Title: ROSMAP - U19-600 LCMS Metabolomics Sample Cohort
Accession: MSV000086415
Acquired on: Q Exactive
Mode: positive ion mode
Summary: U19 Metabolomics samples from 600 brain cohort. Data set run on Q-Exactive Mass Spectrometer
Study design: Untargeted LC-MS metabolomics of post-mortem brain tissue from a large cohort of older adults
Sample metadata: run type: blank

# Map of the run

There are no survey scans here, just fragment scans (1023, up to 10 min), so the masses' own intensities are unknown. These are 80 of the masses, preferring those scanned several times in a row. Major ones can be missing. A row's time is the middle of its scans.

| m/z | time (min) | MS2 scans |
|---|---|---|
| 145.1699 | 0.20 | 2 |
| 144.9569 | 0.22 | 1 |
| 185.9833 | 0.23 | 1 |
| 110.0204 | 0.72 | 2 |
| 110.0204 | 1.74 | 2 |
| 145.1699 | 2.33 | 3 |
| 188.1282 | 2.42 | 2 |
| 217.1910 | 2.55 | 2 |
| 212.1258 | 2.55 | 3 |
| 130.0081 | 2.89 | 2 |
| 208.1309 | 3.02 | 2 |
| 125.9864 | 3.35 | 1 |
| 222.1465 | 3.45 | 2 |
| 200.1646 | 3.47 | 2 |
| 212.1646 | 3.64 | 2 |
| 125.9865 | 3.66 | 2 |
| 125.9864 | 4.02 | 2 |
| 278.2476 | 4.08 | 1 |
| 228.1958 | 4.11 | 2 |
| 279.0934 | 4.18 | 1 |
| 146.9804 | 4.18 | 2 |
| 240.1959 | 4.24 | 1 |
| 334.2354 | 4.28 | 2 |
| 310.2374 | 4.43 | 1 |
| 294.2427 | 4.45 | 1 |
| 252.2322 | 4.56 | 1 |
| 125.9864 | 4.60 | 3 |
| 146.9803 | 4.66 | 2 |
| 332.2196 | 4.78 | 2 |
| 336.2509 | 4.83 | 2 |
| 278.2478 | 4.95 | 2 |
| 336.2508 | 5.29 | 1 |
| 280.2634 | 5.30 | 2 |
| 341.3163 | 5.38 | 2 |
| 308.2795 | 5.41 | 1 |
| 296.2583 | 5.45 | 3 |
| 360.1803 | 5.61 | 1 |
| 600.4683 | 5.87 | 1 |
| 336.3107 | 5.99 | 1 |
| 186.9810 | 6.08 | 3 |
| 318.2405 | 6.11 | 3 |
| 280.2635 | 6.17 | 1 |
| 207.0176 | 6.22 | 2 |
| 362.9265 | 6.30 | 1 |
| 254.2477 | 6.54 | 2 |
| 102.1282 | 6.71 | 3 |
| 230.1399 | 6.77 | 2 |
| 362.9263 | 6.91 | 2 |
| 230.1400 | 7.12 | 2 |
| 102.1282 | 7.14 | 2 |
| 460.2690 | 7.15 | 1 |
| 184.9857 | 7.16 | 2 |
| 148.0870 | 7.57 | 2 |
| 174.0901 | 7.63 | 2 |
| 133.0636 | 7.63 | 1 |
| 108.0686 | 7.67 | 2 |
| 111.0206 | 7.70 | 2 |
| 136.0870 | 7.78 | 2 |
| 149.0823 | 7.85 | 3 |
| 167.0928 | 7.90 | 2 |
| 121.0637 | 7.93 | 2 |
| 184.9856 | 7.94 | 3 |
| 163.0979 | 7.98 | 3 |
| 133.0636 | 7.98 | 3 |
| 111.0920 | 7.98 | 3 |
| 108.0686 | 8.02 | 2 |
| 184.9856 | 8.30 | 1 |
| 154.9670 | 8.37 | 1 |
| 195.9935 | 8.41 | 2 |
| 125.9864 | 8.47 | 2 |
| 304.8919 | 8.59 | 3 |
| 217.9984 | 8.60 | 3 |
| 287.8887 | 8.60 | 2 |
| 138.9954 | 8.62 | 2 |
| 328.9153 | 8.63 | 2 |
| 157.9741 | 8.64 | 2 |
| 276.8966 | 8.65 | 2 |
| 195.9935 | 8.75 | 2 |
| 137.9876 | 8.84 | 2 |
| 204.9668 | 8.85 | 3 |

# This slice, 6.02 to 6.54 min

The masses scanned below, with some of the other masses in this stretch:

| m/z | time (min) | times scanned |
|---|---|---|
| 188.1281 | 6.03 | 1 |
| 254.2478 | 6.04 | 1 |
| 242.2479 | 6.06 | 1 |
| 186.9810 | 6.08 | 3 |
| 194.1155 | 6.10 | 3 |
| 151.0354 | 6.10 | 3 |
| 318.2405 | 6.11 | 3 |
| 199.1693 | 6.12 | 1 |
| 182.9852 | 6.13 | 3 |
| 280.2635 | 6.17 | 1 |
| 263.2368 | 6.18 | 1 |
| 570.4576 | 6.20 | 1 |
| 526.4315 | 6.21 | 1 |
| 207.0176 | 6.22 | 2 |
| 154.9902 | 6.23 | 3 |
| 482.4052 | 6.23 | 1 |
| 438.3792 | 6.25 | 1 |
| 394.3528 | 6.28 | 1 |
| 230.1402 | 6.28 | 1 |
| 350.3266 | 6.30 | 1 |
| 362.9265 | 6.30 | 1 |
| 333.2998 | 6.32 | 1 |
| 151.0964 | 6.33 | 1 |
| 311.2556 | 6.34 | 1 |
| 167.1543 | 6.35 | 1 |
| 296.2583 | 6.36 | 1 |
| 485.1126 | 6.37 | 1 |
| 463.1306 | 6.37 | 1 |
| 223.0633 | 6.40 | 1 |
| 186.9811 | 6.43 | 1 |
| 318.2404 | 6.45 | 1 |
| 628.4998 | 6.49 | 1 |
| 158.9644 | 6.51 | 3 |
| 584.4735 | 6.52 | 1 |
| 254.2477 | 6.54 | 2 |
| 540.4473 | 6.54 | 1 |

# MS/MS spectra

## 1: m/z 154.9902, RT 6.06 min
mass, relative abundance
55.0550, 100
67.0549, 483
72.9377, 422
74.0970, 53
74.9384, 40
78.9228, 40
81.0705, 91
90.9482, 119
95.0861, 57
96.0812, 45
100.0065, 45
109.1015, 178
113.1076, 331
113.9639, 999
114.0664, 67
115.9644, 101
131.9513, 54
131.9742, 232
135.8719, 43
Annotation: Likely iron adduct ion: FeC4H7N2O+.

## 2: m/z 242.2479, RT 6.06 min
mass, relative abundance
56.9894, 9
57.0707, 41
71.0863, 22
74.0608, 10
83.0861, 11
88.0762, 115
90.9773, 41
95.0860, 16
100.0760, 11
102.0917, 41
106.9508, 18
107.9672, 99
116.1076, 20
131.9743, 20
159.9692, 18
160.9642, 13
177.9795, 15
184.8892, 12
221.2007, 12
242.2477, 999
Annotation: [M+H]+ of C15H31NO; a weak lead is Pentadecanamide, CCCCCCCCCCCCCCC(N)=O or something close to it. Likely class: Fatty Acyls.
Assigned peaks: 57.0707: C4H9+; 71.0863: C5H11+; 74.0608: C3H8NO+; 83.0861: C6H11+; 88.0762: C4H10NO+; 95.0860: C7H11+; 100.0760: C5H10NO+; 102.0917: C5H12NO+; 116.1076: C6H14NO+; 242.2477: precursor

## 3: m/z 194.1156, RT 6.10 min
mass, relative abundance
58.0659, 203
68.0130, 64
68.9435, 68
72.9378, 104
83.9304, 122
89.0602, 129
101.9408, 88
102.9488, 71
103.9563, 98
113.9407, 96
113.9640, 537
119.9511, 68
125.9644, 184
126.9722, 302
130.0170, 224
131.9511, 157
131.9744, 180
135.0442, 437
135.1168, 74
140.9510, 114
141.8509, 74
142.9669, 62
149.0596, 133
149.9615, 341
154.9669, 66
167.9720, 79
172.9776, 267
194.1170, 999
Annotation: Reads as inorganic or metal-containing ion. This scan alone may not settle the call.

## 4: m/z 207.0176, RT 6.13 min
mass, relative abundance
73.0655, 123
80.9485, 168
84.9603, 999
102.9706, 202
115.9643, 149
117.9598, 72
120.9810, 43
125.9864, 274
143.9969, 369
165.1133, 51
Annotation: Reads as inorganic or metal-containing ion.

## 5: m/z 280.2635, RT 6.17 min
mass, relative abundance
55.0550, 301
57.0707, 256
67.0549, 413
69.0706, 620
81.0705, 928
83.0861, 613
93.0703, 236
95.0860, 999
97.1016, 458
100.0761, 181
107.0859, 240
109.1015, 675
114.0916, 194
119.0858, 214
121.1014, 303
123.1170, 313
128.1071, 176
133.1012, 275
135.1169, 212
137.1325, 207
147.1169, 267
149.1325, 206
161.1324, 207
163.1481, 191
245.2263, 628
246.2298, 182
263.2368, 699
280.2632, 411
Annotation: A weak lead: FA 18:2 amide, C18H33NO, [M+H]+.
Assigned peaks: 55.0550: C4H7+; 57.0707: C4H9+; 67.0549: C5H7+; 69.0706: C5H9+; 81.0705: C6H9+; 83.0861: C6H11+; 93.0703: C7H9+; 95.0860: C7H11+; 97.1016: C7H13+; 100.0761: C5H10NO+; 107.0859: C8H11+; 109.1015: C8H13+; 114.0916: C6H12NO+; 119.0858: C9H11+; 121.1014: C9H13+; 123.1170: C9H15+; 128.1071: C7H14NO+; 133.1012: C10H13+; 135.1169: C10H15+; 137.1325: C10H17+; 147.1169: C11H15+; 149.1325: C11H17+; 163.1481: C12H19+; 245.2263: C18H29+ (H2O + NH3 lost); 263.2368: C18H31O+ (NH3 lost); 280.2632: precursor

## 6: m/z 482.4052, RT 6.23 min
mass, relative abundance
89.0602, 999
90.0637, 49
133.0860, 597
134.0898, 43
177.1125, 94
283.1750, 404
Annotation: C25H56NO7+; most likely C25H52O7 as [M+NH4]+. No structure assigned. Likely class: Organooxygen compounds.
Ranked candidates for C25H52O7 [M+NH4]+: 0.27 CCCCCCCCCCCCCOCCOCCOCCOCCOCCOCCO; 0.08 CCCCCCCCCCCC(C)OCCOCCOCCOCCOCCOCCO (in silico); 0.65 something else
Assigned peaks: 283.1750: C12H27O7+

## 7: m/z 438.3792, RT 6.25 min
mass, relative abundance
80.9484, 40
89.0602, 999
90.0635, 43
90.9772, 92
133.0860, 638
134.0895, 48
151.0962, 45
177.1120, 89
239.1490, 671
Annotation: C23H52NO6+; most likely C23H48O6 as [M+NH4]+. No structure assigned. Likely class: Organooxygen compounds.
Ranked candidates for C23H48O6 [M+NH4]+: 0.13 2-[2-[2-[2-(2-tridecoxyethoxy)ethoxy]ethoxy]ethoxy]ethanol, CCCCCCCCCCCCCOCCOCCOCCOCCOCCO; 0.08 CCCCCCCCCCCC(C)OCCOCCOCCOCCOCCO (in silico); 0.03 CCCCCCCC(CCCCC)OCCOCCOCCOCCOCCO; 0.76 something else
Assigned peaks: 151.0962: C6H15O4+; 239.1490: C10H23O6+

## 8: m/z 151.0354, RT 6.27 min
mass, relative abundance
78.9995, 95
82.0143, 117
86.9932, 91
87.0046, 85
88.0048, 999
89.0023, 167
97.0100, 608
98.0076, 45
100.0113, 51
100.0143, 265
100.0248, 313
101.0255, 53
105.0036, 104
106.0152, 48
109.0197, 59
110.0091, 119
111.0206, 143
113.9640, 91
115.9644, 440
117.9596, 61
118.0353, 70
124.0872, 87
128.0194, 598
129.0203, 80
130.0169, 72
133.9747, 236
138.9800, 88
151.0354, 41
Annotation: Likely magnesium adduct ion: MgC5H7N2O2+. This scan alone may not settle the call.

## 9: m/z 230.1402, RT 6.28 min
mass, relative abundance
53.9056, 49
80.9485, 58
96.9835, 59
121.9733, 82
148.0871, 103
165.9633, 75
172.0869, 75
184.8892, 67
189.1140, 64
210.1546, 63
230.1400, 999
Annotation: Ion formula probably C12H16N5+. This scan alone may not settle the call.

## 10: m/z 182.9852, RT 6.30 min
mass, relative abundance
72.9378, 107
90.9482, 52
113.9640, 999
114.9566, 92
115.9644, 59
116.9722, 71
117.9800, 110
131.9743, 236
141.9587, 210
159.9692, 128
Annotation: Reads as inorganic or metal-containing ion.

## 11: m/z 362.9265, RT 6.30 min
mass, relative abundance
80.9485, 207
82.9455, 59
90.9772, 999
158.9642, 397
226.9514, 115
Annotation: Reads as salt cluster ion.

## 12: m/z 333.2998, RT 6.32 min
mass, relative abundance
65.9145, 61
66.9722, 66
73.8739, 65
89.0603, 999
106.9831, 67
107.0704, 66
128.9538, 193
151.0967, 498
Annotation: [M+H]+ of C19H40O4; a weak lead is 2-[2-(2-tridecoxyethoxy)ethoxy]ethanol, CCCCCCCCCCCCCOCCOCCOCCO or something close to it. Likely class: Organooxygen compounds.
Assigned peaks: 107.0704: C4H11O3+; 151.0967: C6H15O4+

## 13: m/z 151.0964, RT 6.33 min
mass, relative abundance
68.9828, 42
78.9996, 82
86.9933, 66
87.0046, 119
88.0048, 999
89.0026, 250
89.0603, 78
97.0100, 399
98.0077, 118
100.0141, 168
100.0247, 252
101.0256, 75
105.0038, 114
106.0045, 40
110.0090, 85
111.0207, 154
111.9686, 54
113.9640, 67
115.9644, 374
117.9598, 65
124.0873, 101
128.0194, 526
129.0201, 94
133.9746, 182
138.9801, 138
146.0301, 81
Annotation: Ion formula probably C6H15O4+. Some main peaks are unassigned, so the spectrum may be mixed.

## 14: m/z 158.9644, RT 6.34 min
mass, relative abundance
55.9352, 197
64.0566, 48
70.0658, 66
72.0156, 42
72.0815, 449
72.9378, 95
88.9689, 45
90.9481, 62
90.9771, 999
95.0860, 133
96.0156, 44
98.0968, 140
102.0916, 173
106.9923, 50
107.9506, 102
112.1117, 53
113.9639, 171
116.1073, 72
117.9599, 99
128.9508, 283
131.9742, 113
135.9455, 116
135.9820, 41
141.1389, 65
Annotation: Reads as salt cluster ion. This scan alone may not settle the call.

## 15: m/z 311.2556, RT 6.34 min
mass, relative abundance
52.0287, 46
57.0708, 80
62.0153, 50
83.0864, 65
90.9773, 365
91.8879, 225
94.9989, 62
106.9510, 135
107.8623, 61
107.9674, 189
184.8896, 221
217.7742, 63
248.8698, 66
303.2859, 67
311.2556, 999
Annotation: Ion formula C17H36NaO3+; adduct and structure open. This ion alone may not settle the call. Some main peaks are unassigned, so the spectrum may be mixed.

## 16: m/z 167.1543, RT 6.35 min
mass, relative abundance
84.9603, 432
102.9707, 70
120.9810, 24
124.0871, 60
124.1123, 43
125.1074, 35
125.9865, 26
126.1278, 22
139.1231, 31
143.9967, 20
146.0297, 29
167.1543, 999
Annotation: Ion formula probably C10H19N2+. The call may need more than this one scan.

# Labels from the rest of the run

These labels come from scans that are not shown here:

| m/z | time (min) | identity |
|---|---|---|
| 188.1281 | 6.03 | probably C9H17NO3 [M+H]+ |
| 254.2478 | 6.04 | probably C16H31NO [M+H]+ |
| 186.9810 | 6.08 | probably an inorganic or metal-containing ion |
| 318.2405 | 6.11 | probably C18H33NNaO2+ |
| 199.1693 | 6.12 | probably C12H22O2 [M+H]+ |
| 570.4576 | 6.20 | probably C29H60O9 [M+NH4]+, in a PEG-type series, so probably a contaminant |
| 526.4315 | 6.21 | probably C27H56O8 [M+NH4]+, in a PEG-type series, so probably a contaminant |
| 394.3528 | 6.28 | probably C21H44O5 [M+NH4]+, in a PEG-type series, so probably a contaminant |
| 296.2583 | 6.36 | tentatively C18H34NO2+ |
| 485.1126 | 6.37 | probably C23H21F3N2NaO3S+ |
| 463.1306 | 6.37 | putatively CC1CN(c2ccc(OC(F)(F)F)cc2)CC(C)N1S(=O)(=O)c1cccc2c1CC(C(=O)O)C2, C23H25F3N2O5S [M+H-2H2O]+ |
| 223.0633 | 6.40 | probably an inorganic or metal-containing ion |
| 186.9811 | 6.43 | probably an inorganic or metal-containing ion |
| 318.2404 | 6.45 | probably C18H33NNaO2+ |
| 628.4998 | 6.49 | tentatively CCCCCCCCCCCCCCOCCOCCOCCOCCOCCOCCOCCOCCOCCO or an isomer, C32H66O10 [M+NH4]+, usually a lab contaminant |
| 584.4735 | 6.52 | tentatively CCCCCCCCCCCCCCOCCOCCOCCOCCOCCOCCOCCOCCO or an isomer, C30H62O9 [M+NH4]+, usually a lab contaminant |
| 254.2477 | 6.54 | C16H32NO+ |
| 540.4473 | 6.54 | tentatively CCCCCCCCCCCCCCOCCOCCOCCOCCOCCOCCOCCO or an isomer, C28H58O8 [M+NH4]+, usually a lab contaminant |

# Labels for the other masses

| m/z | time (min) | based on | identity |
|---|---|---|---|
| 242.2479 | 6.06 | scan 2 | tentatively Pentadecanamide or an isomer, C15H31NO [M+H]+ |
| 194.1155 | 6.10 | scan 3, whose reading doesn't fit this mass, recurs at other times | no label (perhaps background, or a peak's tail) |
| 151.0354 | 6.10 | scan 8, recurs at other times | probably a magnesium adduct ion (perhaps background, or a peak's tail) |
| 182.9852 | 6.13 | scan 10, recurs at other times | probably an inorganic or metal-containing ion (perhaps background, or a peak's tail) |
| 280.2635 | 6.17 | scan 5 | tentatively FA 18:2 amide, C18H33NO [M+H]+ |
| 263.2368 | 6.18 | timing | probably [M+H-NH3]+ of the molecule that gives 280.2635 (tentatively FA 18:2 amide) |
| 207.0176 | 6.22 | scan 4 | probably an inorganic or metal-containing ion |
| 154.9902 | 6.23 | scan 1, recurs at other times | probably an iron adduct ion (perhaps background, or a peak's tail) |
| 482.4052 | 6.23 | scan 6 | probably C25H52O7 [M+NH4]+, in a PEG-type series, so probably a contaminant |
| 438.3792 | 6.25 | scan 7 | probably C23H48O6 [M+NH4]+, in a PEG-type series, so probably a contaminant |
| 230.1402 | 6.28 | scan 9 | tentatively C12H16N5+ |
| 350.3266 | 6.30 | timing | probably [M+NH4]+ of the molecule that gives 333.2998 (tentatively 2-[2-(2-tridecoxyethoxy)ethoxy]ethanol or an isomer), usually a lab contaminant |
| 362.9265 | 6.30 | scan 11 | probably a salt cluster ion |
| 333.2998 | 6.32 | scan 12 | tentatively 2-[2-(2-tridecoxyethoxy)ethoxy]ethanol or an isomer, C19H40O4 [M+H]+, usually a lab contaminant |
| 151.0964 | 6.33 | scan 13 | tentatively C6H15O4+ (the spectrum may be mixed) |
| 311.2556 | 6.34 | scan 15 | probably C17H36NaO3+ (the spectrum may be mixed) |
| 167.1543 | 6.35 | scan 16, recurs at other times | tentatively C10H19N2+ (perhaps background, or a peak's tail) |
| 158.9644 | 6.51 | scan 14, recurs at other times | probably a salt cluster ion (perhaps background, or a peak's tail) |

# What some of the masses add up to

- At 6.17 min, 2 masses probably come from one molecule, tentatively FA 18:2 amide (C18H33NO): 280.2635 [M+H]+ and 263.2368 [M+H-NH3]+.
- At 6.32 min, 2 masses probably come from one molecule, tentatively 2-[2-(2-tridecoxyethoxy)ethoxy]ethanol or an isomer (C19H40O4), usually a lab contaminant: 333.2998 [M+H]+ and 350.3266 [M+NH4]+.